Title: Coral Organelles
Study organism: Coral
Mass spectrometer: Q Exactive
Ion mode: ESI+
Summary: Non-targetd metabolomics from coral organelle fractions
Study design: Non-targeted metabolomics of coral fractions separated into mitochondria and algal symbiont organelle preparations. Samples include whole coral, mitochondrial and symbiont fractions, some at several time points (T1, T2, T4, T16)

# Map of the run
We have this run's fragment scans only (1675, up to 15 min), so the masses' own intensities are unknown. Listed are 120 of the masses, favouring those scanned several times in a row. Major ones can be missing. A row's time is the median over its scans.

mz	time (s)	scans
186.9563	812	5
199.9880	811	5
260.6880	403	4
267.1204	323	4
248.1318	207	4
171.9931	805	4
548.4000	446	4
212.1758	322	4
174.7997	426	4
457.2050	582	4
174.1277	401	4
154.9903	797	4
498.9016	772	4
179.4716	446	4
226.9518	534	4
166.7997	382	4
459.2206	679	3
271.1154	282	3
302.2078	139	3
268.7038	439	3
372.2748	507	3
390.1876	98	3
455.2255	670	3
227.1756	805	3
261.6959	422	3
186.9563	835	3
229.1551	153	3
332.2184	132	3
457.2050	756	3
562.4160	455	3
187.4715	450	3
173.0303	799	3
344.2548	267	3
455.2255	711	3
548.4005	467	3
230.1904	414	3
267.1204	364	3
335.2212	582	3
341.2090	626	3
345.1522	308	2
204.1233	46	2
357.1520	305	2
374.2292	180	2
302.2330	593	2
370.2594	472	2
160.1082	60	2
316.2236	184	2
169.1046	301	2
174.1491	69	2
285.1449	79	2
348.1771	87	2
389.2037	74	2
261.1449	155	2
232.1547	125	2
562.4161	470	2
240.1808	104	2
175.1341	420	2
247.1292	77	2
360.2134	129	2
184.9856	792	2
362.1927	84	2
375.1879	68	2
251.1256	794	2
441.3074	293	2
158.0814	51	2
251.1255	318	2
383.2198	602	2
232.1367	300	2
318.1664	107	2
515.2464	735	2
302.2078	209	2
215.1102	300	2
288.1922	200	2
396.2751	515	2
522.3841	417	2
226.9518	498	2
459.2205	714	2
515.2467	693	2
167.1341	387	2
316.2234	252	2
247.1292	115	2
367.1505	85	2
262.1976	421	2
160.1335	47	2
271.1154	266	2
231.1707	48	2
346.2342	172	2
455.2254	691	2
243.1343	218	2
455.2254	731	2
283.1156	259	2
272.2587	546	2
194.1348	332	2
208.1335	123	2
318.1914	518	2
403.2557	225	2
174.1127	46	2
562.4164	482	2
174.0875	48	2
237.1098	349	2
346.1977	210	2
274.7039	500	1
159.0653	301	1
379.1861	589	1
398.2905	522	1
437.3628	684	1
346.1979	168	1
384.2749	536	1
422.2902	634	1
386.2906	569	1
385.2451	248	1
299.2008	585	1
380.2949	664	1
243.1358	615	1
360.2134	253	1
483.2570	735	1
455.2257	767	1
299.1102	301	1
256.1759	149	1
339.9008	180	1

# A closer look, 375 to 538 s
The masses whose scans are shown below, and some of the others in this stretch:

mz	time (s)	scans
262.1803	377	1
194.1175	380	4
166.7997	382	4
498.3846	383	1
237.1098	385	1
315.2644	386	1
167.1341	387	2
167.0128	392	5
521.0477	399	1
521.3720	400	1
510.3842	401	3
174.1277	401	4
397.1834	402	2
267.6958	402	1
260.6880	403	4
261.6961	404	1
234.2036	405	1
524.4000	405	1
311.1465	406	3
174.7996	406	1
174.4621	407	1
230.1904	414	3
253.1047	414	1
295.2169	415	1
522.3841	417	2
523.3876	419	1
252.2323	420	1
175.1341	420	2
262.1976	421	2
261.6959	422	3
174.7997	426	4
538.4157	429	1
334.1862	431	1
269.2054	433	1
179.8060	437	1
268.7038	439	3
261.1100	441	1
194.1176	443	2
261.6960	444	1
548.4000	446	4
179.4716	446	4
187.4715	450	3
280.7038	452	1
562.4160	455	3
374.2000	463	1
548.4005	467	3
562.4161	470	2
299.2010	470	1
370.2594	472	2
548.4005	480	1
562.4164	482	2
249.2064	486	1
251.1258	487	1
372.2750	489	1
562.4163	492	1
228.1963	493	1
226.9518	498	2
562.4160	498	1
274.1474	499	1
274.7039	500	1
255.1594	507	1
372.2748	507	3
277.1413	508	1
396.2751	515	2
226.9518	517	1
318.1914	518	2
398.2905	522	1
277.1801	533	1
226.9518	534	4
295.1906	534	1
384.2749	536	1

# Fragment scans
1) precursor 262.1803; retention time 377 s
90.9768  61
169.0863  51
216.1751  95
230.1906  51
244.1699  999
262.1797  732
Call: C16H24NO2+; most likely C16H23NO2 as [M+H]+. No structure assigned.
Peak assignments:
  m/z 216.1751 C15H22N+
  m/z 244.1699 C16H22NO+
  m/z 262.1797 precursor

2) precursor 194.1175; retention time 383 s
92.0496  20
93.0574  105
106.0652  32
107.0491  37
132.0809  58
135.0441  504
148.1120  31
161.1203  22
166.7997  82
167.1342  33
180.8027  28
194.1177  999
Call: C11H16NO2+; most likely C11H15NO2 as [M+H]+. No structure assigned.
Peak assignments:
  m/z 92.0496 C6H6N+
  m/z 93.0574 C6H7N+•
  m/z 106.0652 C7H8N+
  m/z 107.0491 C7H7O+
  m/z 132.0809 C9H10N+
  m/z 135.0441 C8H7O2+
  m/z 148.1120 C10H14N+
  m/z 194.1177 precursor

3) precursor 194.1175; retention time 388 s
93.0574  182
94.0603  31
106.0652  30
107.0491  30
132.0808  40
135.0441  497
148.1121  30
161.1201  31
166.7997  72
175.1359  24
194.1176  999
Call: C11H16NO2+; most likely C11H15NO2 as [M+H]+. No structure assigned.
Peak assignments:
  m/z 93.0574 C6H7N+•
  m/z 106.0652 C7H8N+
  m/z 107.0491 C7H7O+
  m/z 132.0808 C9H10N+
  m/z 135.0441 C8H7O2+
  m/z 148.1121 C10H14N+
  m/z 194.1176 precursor

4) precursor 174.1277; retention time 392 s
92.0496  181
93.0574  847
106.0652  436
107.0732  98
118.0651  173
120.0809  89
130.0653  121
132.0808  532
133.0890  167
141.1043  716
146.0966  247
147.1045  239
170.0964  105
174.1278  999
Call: Composition C12H16N+; not identified further.
Peak assignments:
  m/z 92.0496 C6H6N+
  m/z 93.0574 C6H7N+•
  m/z 106.0652 C7H8N+
  m/z 107.0732 C7H9N+•
  m/z 118.0651 C8H8N+
  m/z 120.0809 C8H10N+
  m/z 130.0653 C9H8N+
  m/z 132.0808 C9H10N+
  m/z 133.0890 C9H11N+•
  m/z 146.0966 C10H12N+
  m/z 147.1045 C10H13N+•
  m/z 174.1278 precursor

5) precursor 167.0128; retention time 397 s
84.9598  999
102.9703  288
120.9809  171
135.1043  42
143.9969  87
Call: Reads as inorganic or metal-containing ion.

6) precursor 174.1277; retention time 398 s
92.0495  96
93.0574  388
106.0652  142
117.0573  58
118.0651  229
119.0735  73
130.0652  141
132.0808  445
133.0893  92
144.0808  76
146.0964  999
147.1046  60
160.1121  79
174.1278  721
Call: Composition C12H16N+; not identified further.
Peak assignments:
  m/z 92.0495 C6H6N+
  m/z 93.0574 C6H7N+•
  m/z 106.0652 C7H8N+
  m/z 118.0651 C8H8N+
  m/z 130.0652 C9H8N+
  m/z 132.0808 C9H10N+
  m/z 144.0808 C10H10N+
  m/z 146.0964 C10H12N+
  m/z 160.1121 C11H14N+
  m/z 174.1278 precursor

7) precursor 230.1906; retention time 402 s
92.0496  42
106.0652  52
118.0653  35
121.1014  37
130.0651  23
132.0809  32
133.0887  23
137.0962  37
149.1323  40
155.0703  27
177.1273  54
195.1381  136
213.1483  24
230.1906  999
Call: Ion formula probably C16H24N+.
Peak assignments:
  m/z 92.0496 C6H6N+
  m/z 106.0652 C7H8N+
  m/z 118.0653 C8H8N+
  m/z 121.1014 C9H13+
  m/z 130.0651 C9H8N+
  m/z 132.0809 C9H10N+
  m/z 149.1323 C11H17+
  m/z 230.1906 precursor

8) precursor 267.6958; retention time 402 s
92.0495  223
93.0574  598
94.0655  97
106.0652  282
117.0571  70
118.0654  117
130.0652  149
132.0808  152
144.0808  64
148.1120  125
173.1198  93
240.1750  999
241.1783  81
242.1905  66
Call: No confident formula. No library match.

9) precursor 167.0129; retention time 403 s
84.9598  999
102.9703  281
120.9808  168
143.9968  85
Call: Reads as inorganic or metal-containing ion.

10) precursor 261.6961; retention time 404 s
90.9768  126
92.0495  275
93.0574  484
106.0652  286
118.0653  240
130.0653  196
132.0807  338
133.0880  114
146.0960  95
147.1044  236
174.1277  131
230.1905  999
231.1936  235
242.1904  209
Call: No confident formula. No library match.

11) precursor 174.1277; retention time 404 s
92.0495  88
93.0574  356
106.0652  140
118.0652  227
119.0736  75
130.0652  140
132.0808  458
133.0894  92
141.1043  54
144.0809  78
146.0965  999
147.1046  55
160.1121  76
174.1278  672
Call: Composition C12H16N+; not identified further.
Peak assignments:
  m/z 92.0495 C6H6N+
  m/z 93.0574 C6H7N+•
  m/z 106.0652 C7H8N+
  m/z 118.0652 C8H8N+
  m/z 130.0652 C9H8N+
  m/z 132.0808 C9H10N+
  m/z 144.0809 C10H10N+
  m/z 146.0965 C10H12N+
  m/z 160.1121 C11H14N+
  m/z 174.1278 precursor

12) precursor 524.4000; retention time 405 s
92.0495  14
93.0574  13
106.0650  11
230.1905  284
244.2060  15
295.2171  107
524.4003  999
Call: Ion formula probably C36H50N3+. Likely class: Pyridines and derivatives.
Peak assignments:
  m/z 92.0495 C6H6N+
  m/z 106.0650 C7H8N+
  m/z 230.1905 C16H24N+
  m/z 244.2060 C17H26N+
  m/z 295.2171 C20H27N2+
  m/z 524.4003 precursor
Structure candidates for C36H50N3 [M]+, most likely first:
  C(=CCc1cccnc1)CCCCCCCC[n+]1cccc(CCCCCCC=CCCc2cccnc2)c1, p=0.12
  something else, p=0.88

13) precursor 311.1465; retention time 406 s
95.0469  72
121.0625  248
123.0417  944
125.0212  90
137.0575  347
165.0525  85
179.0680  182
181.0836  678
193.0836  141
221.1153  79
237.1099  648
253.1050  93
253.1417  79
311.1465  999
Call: C14H24NaO6+; most likely C14H24O6 as [M+Na]+. No structure assigned.
Peak assignments:
  m/z 95.0469 C4H8NaO+
  m/z 121.0625 C6H10NaO+
  m/z 123.0417 C5H8NaO2+
  m/z 125.0212 C4H6NaO3+
  m/z 137.0575 C6H10NaO2+
  m/z 165.0525 C7H10NaO3+
  m/z 179.0680 C8H12NaO3+
  m/z 181.0836 C8H14NaO3+
  m/z 193.0836 C9H14NaO3+
  m/z 221.1153 C11H18NaO3+
  m/z 237.1099 C11H18NaO4+
  m/z 253.1050 C11H18NaO5+
  m/z 253.1417 C12H22NaO4+
  m/z 311.1465 precursor

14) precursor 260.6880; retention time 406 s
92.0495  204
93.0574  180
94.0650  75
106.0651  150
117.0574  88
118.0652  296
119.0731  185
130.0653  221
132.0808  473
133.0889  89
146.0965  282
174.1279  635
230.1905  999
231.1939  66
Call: No confident formula. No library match.

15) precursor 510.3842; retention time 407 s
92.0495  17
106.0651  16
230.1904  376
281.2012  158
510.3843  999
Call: Formula candidates: C35H48N3+, score 0.28. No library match.

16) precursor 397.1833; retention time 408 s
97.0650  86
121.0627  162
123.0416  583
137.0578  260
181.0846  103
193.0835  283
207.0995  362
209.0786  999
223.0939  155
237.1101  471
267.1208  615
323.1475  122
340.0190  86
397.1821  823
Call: C18H30NaO8+; most likely C18H30O8 as [M+Na]+. No structure assigned.
Peak assignments:
  m/z 97.0650 C6H9O+
  m/z 121.0627 C6H10NaO+
  m/z 123.0416 C5H8NaO2+
  m/z 137.0578 C6H10NaO2+
  m/z 181.0846 C8H14NaO3+
  m/z 193.0835 C9H14NaO3+
  m/z 207.0995 C10H16NaO3+
  m/z 209.0786 C9H14NaO4+
  m/z 223.0939 C10H16NaO4+
  m/z 237.1101 C11H18NaO4+
  m/z 267.1208 C12H20NaO5+
  m/z 323.1475 C15H24NaO6+
  m/z 397.1821 precursor

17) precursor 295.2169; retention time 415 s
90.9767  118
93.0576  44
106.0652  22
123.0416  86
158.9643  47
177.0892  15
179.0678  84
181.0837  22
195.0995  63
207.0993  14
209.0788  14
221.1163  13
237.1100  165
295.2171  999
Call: Low-mass fragments fit 106.0652 C7H8N+. No confident formula. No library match.

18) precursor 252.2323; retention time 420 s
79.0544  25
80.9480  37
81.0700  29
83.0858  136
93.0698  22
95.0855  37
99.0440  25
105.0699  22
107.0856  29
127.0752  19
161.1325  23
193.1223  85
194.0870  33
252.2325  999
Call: Ion formula probably C16H30NO+.
Peak assignments:
  m/z 79.0544 C6H7+
  m/z 81.0700 C6H9+
  m/z 83.0858 C6H11+
  m/z 93.0698 C7H9+
  m/z 95.0855 C7H11+
  m/z 105.0699 C8H9+
  m/z 107.0856 C8H11+
  m/z 252.2325 precursor

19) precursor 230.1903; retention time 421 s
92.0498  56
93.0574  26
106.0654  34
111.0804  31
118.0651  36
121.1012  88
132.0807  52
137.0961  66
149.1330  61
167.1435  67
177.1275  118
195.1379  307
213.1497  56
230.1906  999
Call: Ion formula probably C16H24N+. The call may need more than this one scan.

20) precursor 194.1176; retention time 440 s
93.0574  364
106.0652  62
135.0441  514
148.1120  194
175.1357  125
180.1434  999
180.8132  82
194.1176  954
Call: C11H16NO2+; most likely C11H15NO2 as [M+H]+. No structure assigned.

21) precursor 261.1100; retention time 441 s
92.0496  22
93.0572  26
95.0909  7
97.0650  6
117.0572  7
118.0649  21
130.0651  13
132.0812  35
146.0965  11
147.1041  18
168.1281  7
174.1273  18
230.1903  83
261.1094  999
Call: Composition C13H18NaO4+; not identified further. This ion alone may not settle the call.

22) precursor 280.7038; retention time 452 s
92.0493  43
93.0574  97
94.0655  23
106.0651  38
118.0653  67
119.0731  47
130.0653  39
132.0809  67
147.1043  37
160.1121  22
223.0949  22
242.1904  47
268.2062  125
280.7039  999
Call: No confident formula. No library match.

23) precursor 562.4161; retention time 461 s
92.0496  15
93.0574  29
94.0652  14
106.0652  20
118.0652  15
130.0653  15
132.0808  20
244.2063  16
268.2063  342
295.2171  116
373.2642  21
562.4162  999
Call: Low-mass fragments fit 132.0808 C9H10N+, 106.0652 C7H8N+. Formula candidates: C39H52N3+, score 0.18. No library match.

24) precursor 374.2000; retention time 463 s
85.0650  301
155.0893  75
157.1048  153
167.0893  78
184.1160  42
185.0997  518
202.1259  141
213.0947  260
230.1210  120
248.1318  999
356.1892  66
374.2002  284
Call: C18H32NO5S+; most likely C18H31NO5S as [M+H]+. No structure assigned.
Peak assignments:
  m/z 85.0650 C5H9O+
  m/z 155.0893 C9H15S+
  m/z 157.1048 C9H17S+
  m/z 167.0893 C10H15S+
  m/z 184.1160 C10H18NS+
  m/z 185.0997 C10H17OS+
  m/z 202.1259 C10H20NOS+
  m/z 213.0947 C11H17O2S+
  m/z 230.1210 C11H20NO2S+
  m/z 248.1318 C11H22NO3S+
  m/z 356.1892 C18H30NO4S+
  m/z 374.2002 precursor

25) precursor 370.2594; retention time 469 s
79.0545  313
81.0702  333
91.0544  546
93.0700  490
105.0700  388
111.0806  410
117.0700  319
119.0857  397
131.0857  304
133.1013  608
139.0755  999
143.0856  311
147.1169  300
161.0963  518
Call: Composition C20H36NO5+; not identified further.
Peak assignments:
  m/z 79.0545 C6H7+
  m/z 81.0702 C6H9+
  m/z 91.0544 C7H7+
  m/z 93.0700 C7H9+
  m/z 105.0700 C8H9+
  m/z 111.0806 C7H11O+
  m/z 117.0700 C9H9+
  m/z 119.0857 C9H11+
  m/z 131.0857 C10H11+
  m/z 133.1013 C10H13+
  m/z 139.0755 C8H11O2+
  m/z 143.0856 C11H11+
  m/z 147.1169 C11H15+
  m/z 161.0963 C11H13O+

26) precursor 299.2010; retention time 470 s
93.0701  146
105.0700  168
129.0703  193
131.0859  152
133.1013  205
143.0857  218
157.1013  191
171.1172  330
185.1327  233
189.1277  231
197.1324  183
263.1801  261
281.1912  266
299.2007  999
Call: Composition C20H27O2+; not identified further.
Peak assignments:
  m/z 93.0701 C7H9+
  m/z 105.0700 C8H9+
  m/z 129.0703 C10H9+
  m/z 131.0859 C10H11+
  m/z 133.1013 C10H13+
  m/z 143.0857 C11H11+
  m/z 157.1013 C12H13+
  m/z 171.1172 C13H15+
  m/z 185.1327 C14H17+
  m/z 189.1277 C13H17O+
  m/z 197.1324 C15H17+
  m/z 263.1801 C20H23+
  m/z 281.1912 C20H25O+
  m/z 299.2007 precursor

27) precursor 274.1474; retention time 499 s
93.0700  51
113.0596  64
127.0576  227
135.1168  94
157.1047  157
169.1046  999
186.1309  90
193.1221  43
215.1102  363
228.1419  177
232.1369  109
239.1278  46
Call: C13H24NO3S+; most likely C13H23NO3S as [M+H]+. No structure assigned. Likely class: Carboxylic acids and derivatives.
Peak assignments:
  m/z 93.0700 C7H9+
  m/z 113.0596 C6H9O2+
  m/z 127.0576 C7H11S+
  m/z 135.1168 C10H15+
  m/z 157.1047 C9H17S+
  m/z 169.1046 C10H17S+
  m/z 186.1309 C10H20NS+
  m/z 193.1221 C12H17O2+
  m/z 215.1102 C11H19O2S+
  m/z 228.1419 C12H22NOS+
  m/z 232.1369 C11H22NO2S+

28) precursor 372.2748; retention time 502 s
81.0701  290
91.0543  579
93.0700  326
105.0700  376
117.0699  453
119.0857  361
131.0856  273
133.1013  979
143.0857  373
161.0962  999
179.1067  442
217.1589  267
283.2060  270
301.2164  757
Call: C20H38NO5+; most likely C20H34O5 as [M+NH4]+. No structure assigned.
Peak assignments:
  m/z 81.0701 C6H9+
  m/z 91.0543 C7H7+
  m/z 93.0700 C7H9+
  m/z 105.0700 C8H9+
  m/z 117.0699 C9H9+
  m/z 119.0857 C9H11+
  m/z 131.0856 C10H11+
  m/z 133.1013 C10H13+
  m/z 143.0857 C11H11+
  m/z 161.0962 C11H13O+
  m/z 179.1067 C11H15O2+
  m/z 283.2060 C20H27O+
  m/z 301.2164 C20H29O2+
Structure candidates for C20H34O5 [M+NH4]+, most likely first:
  13,14-dihydro-15-keto-PGF2alpha (LMFA03010027), CCCCCC(=O)CCC1C(O)CC(O)C1CC=CCCCC(=O)O, p=0.35
  something else, p=0.65

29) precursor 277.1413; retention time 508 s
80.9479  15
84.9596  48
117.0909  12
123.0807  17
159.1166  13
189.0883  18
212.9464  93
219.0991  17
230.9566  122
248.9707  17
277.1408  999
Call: Composition C14H22NaO4+; not identified further. This ion alone may not settle the call.

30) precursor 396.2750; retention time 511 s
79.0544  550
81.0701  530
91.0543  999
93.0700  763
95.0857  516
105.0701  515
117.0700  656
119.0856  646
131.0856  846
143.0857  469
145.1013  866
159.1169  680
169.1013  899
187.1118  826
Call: Composition C22H38NO5+; not identified further.
Peak assignments:
  m/z 79.0544 C6H7+
  m/z 81.0701 C6H9+
  m/z 91.0543 C7H7+
  m/z 93.0700 C7H9+
  m/z 95.0857 C7H11+
  m/z 105.0701 C8H9+
  m/z 117.0700 C9H9+
  m/z 119.0856 C9H11+
  m/z 131.0856 C10H11+
  m/z 143.0857 C11H11+
  m/z 145.1013 C11H13+
  m/z 159.1169 C12H15+
  m/z 169.1013 C13H13+
  m/z 187.1118 C13H15O+

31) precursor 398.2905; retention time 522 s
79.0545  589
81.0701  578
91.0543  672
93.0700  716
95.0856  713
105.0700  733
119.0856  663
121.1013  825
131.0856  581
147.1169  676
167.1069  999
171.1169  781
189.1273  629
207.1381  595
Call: C22H40NO5+; most likely C22H36O5 as [M+NH4]+. No structure assigned.
Peak assignments:
  m/z 79.0545 C6H7+
  m/z 81.0701 C6H9+
  m/z 91.0543 C7H7+
  m/z 93.0700 C7H9+
  m/z 95.0856 C7H11+
  m/z 105.0700 C8H9+
  m/z 119.0856 C9H11+
  m/z 121.1013 C9H13+
  m/z 131.0856 C10H11+
  m/z 147.1169 C11H15+
  m/z 167.1069 C10H15O2+
  m/z 171.1169 C13H15+
  m/z 189.1273 C13H17O+
  m/z 207.1381 C13H19O2+

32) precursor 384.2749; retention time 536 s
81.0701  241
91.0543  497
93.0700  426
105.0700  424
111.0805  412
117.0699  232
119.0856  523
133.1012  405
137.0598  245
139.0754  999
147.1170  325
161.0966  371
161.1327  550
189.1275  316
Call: Composition C21H38NO5+; not identified further.
Peak assignments:
  m/z 81.0701 C6H9+
  m/z 91.0543 C7H7+
  m/z 93.0700 C7H9+
  m/z 105.0700 C8H9+
  m/z 111.0805 C7H11O+
  m/z 117.0699 C9H9+
  m/z 119.0856 C9H11+
  m/z 133.1012 C10H13+
  m/z 137.0598 C8H9O2+
  m/z 139.0754 C8H11O2+
  m/z 147.1170 C11H15+
  m/z 161.0966 C11H13O+
  m/z 161.1327 C12H17+
  m/z 189.1275 C13H17O+

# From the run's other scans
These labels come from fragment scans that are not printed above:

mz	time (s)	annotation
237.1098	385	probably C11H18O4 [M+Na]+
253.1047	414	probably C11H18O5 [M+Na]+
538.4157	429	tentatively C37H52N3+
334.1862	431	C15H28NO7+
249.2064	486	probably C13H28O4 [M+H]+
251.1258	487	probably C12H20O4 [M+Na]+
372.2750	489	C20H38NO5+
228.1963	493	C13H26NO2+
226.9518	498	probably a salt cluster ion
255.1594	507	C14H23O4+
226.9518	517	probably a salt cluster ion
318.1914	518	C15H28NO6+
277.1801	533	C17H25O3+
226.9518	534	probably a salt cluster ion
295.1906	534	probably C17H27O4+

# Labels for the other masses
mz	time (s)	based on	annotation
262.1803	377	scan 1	probably C16H23NO2 [M+H]+
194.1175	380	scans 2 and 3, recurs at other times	probably C11H15NO2 [M+H]+ (perhaps background, or a peak's tail)
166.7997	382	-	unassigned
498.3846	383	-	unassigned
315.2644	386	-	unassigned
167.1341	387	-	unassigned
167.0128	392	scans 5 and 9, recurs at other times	probably an inorganic or metal-containing ion (perhaps background, or a peak's tail)
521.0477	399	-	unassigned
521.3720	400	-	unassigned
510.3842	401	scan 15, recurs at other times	unassigned (perhaps background, or a peak's tail)
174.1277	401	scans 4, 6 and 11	C12H16N+
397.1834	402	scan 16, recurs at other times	probably C18H30O8 [M+Na]+ (perhaps background, or a peak's tail)
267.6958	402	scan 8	unassigned
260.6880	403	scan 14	unassigned
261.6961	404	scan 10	unassigned
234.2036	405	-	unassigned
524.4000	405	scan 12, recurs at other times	tentatively C36H50N3+ (perhaps background, or a peak's tail)
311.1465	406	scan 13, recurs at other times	probably C14H24O6 [M+Na]+ (perhaps background, or a peak's tail)
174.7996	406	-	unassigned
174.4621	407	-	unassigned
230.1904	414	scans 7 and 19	tentatively C16H24N+
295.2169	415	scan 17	unassigned
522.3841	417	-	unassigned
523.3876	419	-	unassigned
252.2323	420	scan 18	tentatively C16H30NO+
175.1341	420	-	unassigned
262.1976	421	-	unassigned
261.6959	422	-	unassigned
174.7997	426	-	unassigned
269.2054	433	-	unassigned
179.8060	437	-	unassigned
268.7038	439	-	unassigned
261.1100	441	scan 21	probably C13H18NaO4+
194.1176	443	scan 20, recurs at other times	probably C11H15NO2 [M+H]+ (perhaps background, or a peak's tail)
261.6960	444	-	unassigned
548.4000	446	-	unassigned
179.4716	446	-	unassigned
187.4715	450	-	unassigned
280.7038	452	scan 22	unassigned
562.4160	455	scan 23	unassigned
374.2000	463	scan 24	probably C18H31NO5S [M+H]+
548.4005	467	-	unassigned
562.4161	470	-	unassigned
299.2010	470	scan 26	C20H27O2+
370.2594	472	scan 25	C20H36NO5+
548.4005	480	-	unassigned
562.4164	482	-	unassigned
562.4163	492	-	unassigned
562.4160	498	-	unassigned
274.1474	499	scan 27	probably C13H23NO3S [M+H]+
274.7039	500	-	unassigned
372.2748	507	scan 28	probably C20H34O5 [M+NH4]+
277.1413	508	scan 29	probably C14H22NaO4+
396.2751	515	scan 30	C22H38NO5+
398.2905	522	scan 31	probably C22H36O5 [M+NH4]+
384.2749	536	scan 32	C21H38NO5+